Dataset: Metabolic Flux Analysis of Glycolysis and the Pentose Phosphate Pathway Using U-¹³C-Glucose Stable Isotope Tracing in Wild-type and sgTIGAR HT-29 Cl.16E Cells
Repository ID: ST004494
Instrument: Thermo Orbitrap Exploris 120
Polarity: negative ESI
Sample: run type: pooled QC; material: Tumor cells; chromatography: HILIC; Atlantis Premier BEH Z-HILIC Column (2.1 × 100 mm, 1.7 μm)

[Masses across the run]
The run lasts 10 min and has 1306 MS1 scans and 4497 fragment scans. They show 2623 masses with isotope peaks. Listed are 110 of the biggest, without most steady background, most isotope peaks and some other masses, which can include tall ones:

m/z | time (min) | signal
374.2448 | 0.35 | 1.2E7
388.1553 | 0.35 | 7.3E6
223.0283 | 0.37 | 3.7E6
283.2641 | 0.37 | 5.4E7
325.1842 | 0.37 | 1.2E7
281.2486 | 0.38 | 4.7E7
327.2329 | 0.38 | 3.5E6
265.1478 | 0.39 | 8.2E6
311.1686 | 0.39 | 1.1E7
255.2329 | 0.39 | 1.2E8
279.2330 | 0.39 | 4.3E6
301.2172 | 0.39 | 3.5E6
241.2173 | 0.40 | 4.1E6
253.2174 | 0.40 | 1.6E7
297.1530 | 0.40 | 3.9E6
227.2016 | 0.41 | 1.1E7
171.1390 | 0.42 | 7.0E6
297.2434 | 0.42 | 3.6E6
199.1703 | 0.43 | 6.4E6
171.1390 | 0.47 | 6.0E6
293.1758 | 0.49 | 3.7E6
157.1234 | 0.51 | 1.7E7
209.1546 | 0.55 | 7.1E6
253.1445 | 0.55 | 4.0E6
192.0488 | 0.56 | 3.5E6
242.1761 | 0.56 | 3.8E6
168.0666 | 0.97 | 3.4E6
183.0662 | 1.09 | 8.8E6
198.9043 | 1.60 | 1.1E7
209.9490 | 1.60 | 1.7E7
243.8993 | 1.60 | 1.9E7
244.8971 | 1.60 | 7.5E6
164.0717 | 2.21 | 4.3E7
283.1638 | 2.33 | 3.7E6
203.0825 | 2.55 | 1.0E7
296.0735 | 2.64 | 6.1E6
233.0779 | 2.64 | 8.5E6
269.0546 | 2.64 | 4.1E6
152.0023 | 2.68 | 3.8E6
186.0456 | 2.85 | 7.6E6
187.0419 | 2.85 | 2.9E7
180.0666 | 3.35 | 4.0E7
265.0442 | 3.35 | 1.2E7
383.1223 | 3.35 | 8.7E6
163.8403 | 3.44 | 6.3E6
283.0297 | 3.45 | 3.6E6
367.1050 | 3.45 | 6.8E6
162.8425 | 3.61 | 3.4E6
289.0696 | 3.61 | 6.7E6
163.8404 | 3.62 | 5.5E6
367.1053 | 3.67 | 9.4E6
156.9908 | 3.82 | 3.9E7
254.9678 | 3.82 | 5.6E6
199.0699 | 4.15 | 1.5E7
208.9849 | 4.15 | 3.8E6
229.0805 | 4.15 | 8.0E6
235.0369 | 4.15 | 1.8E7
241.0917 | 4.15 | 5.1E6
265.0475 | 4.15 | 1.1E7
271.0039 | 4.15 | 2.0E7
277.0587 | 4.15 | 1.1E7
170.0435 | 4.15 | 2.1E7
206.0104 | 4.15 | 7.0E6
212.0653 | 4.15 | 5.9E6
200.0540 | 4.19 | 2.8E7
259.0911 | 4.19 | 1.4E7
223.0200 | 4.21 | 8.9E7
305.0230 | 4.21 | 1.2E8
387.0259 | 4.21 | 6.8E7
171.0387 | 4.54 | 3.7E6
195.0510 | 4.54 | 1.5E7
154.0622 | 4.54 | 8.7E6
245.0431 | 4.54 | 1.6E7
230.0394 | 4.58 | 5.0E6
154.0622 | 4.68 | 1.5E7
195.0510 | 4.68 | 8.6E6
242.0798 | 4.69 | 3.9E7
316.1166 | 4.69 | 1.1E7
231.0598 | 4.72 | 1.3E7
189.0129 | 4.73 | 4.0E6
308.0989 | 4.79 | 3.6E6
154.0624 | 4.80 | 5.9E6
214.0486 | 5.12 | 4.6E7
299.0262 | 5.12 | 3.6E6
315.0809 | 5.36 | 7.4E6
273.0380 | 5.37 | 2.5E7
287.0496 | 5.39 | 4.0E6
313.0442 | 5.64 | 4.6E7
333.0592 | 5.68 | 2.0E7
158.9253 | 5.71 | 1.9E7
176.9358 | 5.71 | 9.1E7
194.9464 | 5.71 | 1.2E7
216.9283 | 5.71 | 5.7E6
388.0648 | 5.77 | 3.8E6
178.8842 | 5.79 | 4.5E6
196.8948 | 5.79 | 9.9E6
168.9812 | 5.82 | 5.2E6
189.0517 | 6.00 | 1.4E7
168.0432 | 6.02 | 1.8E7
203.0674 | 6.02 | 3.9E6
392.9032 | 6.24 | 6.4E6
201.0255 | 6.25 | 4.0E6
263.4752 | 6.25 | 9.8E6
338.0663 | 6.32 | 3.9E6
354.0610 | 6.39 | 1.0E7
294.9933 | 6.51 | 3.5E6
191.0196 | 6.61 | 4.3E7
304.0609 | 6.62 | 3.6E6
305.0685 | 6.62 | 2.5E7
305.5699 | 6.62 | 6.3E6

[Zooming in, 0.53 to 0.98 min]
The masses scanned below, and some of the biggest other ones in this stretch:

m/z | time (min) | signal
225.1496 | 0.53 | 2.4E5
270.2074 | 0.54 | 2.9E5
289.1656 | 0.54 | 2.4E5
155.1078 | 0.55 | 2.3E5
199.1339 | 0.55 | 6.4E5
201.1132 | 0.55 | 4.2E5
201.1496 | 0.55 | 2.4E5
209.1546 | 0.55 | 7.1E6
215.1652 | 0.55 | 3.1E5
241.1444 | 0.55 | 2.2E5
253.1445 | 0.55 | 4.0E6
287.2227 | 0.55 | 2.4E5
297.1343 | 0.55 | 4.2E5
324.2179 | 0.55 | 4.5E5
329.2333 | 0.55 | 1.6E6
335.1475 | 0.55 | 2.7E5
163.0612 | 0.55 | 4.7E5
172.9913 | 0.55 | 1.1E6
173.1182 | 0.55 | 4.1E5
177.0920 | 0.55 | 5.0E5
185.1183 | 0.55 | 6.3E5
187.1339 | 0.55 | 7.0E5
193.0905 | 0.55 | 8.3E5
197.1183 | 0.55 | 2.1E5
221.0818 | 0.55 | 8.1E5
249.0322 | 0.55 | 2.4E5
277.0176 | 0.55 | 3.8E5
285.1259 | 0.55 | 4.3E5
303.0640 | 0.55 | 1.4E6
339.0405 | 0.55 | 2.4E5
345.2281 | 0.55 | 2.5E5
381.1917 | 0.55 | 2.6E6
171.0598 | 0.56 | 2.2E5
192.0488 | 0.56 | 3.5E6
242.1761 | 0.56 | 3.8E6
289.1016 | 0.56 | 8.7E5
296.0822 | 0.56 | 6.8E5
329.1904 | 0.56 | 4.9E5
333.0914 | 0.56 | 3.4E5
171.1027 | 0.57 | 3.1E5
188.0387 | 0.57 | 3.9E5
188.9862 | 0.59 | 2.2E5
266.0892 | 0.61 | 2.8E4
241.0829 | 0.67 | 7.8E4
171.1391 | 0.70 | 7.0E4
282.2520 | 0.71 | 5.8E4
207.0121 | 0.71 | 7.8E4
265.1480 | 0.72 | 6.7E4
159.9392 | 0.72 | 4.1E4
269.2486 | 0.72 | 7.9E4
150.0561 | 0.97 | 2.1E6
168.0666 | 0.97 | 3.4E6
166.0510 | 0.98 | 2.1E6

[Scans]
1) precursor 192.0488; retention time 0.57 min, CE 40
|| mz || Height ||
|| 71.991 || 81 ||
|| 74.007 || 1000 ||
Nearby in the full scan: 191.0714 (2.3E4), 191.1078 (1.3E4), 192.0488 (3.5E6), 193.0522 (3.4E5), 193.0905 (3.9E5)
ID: Likely formula C10H11NOS ([M-H]-, ion C10H10NOS-). Class: Benzene and substituted derivatives.
Possible structures for C10H11NOS [M-H]- (probability): N-ethanethioyl-2-phenylacetamide, CC(=S)NC(=O)Cc1ccccc1, p=0.20; O=C(Cc1ccccc1)NC=CS (in silico), p=0.10; not listed, p=0.70
Peak assignments: m/z 71.991 C2H2NS-; m/z 74.007 C2H4NS-

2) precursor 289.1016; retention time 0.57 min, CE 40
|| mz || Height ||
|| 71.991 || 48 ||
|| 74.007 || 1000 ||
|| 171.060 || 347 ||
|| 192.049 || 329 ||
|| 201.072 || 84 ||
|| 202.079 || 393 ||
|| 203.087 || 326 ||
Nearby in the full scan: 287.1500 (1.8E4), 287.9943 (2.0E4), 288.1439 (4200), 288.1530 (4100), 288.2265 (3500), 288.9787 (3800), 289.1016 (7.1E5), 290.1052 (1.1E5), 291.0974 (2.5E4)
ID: Likely formula C15H18N2O2S ([M-H]-, ion C15H17N2O2S-).
Possible structures for C15H18N2O2S [M-H]- (probability): CC1(C)CN2C(=O)C(NC(=O)Cc3ccccc3)C2S1 (in silico), p=0.16; not listed, p=0.84
Peak assignments: m/z 71.991 C2H2NS-; m/z 74.007 C2H4NS-; m/z 171.060 C7H11N2OS-; m/z 192.049 C10H10NOS- (C5H7NO lost)

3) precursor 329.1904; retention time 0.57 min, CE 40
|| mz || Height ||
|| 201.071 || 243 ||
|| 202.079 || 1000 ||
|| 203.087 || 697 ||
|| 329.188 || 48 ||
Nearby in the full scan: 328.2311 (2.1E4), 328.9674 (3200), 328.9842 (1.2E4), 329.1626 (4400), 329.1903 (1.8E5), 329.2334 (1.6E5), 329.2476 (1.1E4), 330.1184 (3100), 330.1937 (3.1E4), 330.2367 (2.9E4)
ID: Reads as copper adduct ion (CuC18H34O-). The spectrum may be mixed.

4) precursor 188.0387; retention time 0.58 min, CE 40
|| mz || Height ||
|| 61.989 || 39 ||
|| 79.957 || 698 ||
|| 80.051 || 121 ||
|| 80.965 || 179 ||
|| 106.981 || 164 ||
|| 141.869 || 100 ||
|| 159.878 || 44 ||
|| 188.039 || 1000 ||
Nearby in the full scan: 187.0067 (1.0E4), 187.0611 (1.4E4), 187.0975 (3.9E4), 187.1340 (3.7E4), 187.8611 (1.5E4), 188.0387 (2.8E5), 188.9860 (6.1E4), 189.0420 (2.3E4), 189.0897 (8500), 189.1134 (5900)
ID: Likely formula C7H11NO3S ([M-H]-, ion C7H10NO3S-).
Possible structures for C7H11NO3S [M-H]- (probability): O=S(=O)(O)CCN1C=CC=CC1, p=0.23; not listed, p=0.77
Peak assignments: m/z 80.051 C5H6N-; m/z 80.965 HO3S-; m/z 106.981 C2H3O3S- (C5H7N lost); m/z 188.039 C7H10NO3S- (precursor)

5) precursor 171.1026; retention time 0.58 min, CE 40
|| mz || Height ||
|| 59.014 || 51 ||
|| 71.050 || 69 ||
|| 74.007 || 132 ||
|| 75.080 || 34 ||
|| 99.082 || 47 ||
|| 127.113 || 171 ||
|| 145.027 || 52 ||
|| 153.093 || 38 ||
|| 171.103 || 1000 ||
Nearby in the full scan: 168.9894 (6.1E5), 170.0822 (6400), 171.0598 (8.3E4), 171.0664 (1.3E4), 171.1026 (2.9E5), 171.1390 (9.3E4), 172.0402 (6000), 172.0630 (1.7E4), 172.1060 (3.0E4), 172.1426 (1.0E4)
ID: Likely formula C9H16O3 ([M-H]-, ion C9H15O3-).
Peak assignments: m/z 59.014 C2H3O2-; m/z 71.050 C4H7O-; m/z 99.082 C6H11O- (C3H4O2 lost); m/z 127.113 C8H15O- (CO2 lost); m/z 153.093 C9H13O2- (H2O lost); m/z 171.103 C9H15O3- (precursor)

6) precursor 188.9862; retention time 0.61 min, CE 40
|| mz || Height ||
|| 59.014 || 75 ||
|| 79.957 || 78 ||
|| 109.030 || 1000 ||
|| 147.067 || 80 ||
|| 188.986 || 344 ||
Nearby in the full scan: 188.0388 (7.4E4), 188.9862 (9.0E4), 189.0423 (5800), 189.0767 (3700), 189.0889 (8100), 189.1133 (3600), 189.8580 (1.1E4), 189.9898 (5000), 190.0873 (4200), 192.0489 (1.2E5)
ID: Likely formula C6H6O5S ([M-H]-, ion C6H5O5S-).
Peak assignments: m/z 59.014 C2H3O2-; m/z 109.030 C6H5O2- (SO3 lost); m/z 188.986 C6H5O5S- (precursor)

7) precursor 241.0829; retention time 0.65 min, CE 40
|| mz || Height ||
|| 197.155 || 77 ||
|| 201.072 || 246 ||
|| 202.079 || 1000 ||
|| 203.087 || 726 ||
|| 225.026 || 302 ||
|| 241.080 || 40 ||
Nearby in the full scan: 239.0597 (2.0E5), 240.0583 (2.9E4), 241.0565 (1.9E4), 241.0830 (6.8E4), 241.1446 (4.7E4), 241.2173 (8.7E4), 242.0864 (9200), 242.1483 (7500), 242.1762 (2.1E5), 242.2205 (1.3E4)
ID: Ion formula probably C10H13N2O5-. This spectrum alone may not be enough to confirm it. Much of the strong signal is not assigned to this ion. The spectrum may be mixed.

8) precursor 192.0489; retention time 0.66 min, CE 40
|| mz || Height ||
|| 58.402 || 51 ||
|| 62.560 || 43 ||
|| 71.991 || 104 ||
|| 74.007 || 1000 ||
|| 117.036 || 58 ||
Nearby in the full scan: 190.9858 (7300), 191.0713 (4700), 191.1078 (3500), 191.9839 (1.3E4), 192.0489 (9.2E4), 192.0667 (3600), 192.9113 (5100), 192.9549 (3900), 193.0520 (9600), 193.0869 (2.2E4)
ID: Likely formula C10H11NOS ([M-H]-, ion C10H10NOS-). Class: Benzene and substituted derivatives.
Possible structures for C10H11NOS [M-H]- (probability): N-ethanethioyl-2-phenylacetamide, CC(=S)NC(=O)Cc1ccccc1, p=0.20; O=C(Cc1ccccc1)NC=CS (in silico), p=0.10; not listed, p=0.70
Peak assignments: m/z 71.991 C2H2NS-; m/z 74.007 C2H4NS-

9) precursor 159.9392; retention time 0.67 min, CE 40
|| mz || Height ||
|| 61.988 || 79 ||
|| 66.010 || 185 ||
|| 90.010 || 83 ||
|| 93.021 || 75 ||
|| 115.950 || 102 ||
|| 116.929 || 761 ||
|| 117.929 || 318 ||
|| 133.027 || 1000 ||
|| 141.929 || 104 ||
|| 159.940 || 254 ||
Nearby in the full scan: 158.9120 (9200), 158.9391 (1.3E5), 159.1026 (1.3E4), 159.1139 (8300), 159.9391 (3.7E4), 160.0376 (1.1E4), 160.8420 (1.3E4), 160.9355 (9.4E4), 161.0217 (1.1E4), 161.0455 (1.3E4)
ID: Likely inorganic or metal-containing ion.

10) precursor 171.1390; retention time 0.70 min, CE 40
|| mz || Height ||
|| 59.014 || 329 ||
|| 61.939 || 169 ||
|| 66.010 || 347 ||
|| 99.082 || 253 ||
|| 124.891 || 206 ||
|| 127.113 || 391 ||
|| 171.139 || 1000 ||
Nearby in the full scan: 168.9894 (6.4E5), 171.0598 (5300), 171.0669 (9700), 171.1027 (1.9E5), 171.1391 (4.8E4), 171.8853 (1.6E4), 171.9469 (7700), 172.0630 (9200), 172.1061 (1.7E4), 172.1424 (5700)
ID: Likely formula C10H20O2 ([M-H]-, ion C10H19O2-).
Peak assignments: m/z 59.014 C2H3O2-; m/z 99.082 C6H11O- (C4H8O lost); m/z 127.113 C8H15O- (C2H4O lost); m/z 171.139 C10H19O2- (precursor)

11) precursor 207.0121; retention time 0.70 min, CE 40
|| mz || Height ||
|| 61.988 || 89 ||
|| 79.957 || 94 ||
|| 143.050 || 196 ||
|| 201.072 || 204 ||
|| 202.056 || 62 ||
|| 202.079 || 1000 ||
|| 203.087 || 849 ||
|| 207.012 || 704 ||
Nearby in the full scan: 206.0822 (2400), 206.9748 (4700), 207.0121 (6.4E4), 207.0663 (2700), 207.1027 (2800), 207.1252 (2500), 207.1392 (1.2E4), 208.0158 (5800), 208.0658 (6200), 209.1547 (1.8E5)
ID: Likely formula C10H8O3S ([M-H]-, ion C10H7O3S-). Much of the strong signal is not assigned to this ion.

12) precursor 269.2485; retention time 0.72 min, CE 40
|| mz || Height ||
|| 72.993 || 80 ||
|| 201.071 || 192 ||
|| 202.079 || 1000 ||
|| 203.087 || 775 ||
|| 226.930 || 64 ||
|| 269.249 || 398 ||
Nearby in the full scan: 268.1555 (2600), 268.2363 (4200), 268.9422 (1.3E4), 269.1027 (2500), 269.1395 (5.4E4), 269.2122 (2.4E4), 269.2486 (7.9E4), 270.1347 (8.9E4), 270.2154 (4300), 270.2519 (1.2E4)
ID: Ion formula probably C17H33O2-. Much of the strong signal is not assigned to this ion. The spectrum may be mixed.

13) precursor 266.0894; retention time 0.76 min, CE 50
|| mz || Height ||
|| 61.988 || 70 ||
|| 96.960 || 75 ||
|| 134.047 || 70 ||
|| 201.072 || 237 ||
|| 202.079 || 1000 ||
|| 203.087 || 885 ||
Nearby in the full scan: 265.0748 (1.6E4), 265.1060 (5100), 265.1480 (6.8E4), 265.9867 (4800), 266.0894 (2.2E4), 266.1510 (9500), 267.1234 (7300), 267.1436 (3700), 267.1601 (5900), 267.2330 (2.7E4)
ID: Ion formula probably C10H12N5O4-. Much of the strong signal is not assigned to this ion. The spectrum may be mixed.

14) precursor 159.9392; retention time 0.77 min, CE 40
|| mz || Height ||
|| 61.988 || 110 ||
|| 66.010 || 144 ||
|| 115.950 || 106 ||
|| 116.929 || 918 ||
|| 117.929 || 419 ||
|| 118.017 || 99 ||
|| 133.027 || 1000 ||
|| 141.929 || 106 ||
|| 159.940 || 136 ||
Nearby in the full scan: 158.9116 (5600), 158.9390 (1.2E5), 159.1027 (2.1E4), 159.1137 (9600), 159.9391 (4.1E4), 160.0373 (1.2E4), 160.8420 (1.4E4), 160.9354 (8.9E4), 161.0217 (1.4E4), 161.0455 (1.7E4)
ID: Likely inorganic or metal-containing ion.

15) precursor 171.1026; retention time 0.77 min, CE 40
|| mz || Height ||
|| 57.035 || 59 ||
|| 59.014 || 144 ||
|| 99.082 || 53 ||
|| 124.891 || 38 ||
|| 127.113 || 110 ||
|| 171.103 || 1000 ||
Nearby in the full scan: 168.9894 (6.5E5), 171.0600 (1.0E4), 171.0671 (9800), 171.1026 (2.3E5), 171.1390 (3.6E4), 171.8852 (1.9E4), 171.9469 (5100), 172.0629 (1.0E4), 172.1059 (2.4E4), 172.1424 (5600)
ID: Likely formula C9H16O3 ([M-H]-, ion C9H15O3-).
Peak assignments: m/z 57.035 C3H5O-; m/z 59.014 C2H3O2-; m/z 99.082 C6H11O- (C3H4O2 lost); m/z 127.113 C8H15O- (CO2 lost); m/z 171.103 C9H15O3- (precursor)

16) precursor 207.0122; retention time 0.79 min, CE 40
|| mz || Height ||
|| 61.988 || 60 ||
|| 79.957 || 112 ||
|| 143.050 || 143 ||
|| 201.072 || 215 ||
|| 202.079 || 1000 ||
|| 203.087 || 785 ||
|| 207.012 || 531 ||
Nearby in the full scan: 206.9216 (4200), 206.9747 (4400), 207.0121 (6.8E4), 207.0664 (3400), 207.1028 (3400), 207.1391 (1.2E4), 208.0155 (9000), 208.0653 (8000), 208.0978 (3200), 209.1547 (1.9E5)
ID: Likely formula C10H8O3S ([M-H]-, ion C10H7O3S-). Much of the strong signal is not assigned to this ion.

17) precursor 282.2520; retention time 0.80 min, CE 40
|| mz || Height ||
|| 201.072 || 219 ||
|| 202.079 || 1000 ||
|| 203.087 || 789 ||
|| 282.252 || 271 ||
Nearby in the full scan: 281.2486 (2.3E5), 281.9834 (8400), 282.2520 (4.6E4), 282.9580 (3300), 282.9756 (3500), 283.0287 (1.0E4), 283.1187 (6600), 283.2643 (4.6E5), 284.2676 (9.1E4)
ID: The ion is C18H33O2-. What was isolated is the M+1 isotope of that ion.

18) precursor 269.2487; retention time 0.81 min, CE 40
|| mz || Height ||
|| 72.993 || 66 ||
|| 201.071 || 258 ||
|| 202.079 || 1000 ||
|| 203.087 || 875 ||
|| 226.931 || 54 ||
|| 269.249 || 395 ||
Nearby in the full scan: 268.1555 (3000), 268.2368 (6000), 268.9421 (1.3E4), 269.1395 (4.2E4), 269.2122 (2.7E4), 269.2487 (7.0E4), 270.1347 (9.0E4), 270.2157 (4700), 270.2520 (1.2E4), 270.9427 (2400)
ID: Ion formula probably C17H33O2-. Much of the strong signal is not assigned to this ion. The spectrum may be mixed.

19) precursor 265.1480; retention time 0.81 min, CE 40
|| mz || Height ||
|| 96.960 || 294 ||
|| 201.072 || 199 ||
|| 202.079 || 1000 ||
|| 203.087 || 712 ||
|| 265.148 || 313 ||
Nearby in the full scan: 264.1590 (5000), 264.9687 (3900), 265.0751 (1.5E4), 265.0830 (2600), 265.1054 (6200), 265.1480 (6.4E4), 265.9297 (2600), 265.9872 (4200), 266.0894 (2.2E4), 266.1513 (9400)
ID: The ion is C12H25O4S-. Much of the strong signal is not assigned to this ion.

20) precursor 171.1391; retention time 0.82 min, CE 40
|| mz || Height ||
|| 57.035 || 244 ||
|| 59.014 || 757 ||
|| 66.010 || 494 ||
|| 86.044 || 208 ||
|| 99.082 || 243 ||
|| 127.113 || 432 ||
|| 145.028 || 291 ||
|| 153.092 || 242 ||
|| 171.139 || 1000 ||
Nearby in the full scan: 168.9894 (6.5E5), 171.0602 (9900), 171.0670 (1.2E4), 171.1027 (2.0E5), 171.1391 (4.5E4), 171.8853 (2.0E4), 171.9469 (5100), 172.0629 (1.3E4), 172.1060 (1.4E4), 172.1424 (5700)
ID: Likely formula C10H20O2 ([M-H]-, ion C10H19O2-). The spectrum may be mixed.
Peak assignments: m/z 57.035 C3H5O-; m/z 59.014 C2H3O2-; m/z 99.082 C6H11O- (C4H8O lost); m/z 127.113 C8H15O- (C2H4O lost); m/z 171.139 C10H19O2- (precursor)

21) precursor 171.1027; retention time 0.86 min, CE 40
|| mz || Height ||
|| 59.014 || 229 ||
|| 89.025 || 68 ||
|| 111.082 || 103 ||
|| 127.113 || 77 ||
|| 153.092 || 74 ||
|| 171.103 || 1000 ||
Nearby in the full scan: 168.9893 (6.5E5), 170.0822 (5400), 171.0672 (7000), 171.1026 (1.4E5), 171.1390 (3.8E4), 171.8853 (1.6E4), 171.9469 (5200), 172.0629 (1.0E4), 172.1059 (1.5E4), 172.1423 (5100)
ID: The ion is C9H15O3-.
Peak assignments: m/z 59.014 C2H3O2-; m/z 89.025 C3H5O3- (C6H10 lost); m/z 111.082 C7H11O- (C2H4O2 lost); m/z 127.113 C8H15O- (CO2 lost); m/z 153.092 C9H13O2- (H2O lost); m/z 171.103 C9H15O3- (precursor)

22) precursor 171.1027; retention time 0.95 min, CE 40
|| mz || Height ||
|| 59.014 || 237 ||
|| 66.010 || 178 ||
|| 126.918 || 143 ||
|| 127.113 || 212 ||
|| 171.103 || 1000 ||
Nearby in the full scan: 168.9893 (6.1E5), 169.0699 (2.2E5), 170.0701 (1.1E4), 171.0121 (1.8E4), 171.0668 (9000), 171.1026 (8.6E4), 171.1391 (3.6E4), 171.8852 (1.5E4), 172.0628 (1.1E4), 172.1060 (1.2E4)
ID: Likely formula C9H16O3 ([M-H]-, ion C9H15O3-).
Possible structures for C9H16O3 [M-H]- (probability): 3-oxo-nonanoic acid, CCCCCCC(=O)CC(=O)O, p=0.06; 6-[(2S)-butan-2-yl]-4-hydroxyoxan-2-one, CCC(C)C1CC(O)CC(=O)O1, p=0.04; 5-hydroxy-4-(2-methylbutyl)oxolan-2-one, CCC(C)CC1CC(=O)OC1O, p=0.04; not listed, p=0.86
Peak assignments: m/z 59.014 C2H3O2-; m/z 127.113 C8H15O- (CO2 lost); m/z 171.103 C9H15O3- (precursor)

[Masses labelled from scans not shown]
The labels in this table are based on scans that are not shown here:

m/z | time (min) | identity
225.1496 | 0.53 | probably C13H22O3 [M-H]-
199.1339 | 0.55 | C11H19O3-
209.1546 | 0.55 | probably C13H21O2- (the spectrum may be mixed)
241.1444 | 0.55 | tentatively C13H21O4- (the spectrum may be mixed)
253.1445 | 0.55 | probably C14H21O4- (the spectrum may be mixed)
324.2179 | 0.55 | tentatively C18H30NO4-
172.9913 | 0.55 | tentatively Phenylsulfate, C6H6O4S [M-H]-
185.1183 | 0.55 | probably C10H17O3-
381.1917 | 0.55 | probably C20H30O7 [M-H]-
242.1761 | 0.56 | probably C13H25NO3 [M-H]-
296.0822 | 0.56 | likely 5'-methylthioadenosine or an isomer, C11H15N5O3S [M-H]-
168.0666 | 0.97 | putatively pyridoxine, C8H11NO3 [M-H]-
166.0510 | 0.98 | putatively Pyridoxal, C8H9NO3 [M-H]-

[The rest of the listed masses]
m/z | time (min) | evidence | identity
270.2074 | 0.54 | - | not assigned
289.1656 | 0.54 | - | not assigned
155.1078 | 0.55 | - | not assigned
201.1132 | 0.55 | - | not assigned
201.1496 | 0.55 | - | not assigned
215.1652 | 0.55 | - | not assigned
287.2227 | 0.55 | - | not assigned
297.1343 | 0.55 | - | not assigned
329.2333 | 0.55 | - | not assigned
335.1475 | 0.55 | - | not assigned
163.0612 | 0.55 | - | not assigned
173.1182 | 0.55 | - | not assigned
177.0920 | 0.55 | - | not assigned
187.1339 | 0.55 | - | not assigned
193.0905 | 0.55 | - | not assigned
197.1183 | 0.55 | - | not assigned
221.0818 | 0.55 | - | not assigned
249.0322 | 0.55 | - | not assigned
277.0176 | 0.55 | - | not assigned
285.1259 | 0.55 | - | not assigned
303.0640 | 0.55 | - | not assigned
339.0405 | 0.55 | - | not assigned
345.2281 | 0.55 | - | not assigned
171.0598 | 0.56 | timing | probably an in-source fragment of the molecule that gives 289.1016 (C15H18N2O2S)
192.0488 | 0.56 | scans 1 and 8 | probably C10H11NOS [M-H]-
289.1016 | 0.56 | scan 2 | probably C15H18N2O2S [M-H]-
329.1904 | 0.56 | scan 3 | probably a copper adduct ion
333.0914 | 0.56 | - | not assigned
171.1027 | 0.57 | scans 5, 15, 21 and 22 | probably C9H16O3 [M-H]-
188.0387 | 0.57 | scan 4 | probably C7H11NO3S [M-H]-
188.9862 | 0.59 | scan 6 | probably C6H6O5S [M-H]-
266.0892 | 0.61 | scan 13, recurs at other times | tentatively C10H12N5O4- (the spectrum may be mixed) (perhaps background, or a peak's tail)
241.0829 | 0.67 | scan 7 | tentatively C10H13N2O5- (the spectrum may be mixed)
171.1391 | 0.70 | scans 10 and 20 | probably C10H20O2 [M-H]-
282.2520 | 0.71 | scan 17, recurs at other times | perhaps an isotope peak of C18H33O2- (perhaps background, or a peak's tail)
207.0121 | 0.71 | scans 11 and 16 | probably C10H8O3S [M-H]- (the spectrum may be mixed)
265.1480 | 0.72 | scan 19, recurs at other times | probably C12H25O4S- (the spectrum may be mixed) (perhaps background, or a peak's tail)
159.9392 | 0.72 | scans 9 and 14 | probably an inorganic or metal-containing ion
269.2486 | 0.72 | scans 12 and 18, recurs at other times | tentatively C17H33O2- (the spectrum may be mixed) (perhaps background, or a peak's tail)
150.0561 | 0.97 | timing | probably [M-H-H2O]- of the molecule that gives 168.0666 (putatively pyridoxine)

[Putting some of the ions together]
- At 0.56 min, 2 masses probably come from one molecule, C15H18N2O2S: 289.1016 [M-H]- and 171.0598 fragment.
- At 0.97 min, 2 masses probably come from one molecule, putatively pyridoxine (C8H11NO3): 168.0666 [M-H]- and 150.0561 [M-H-H2O]-.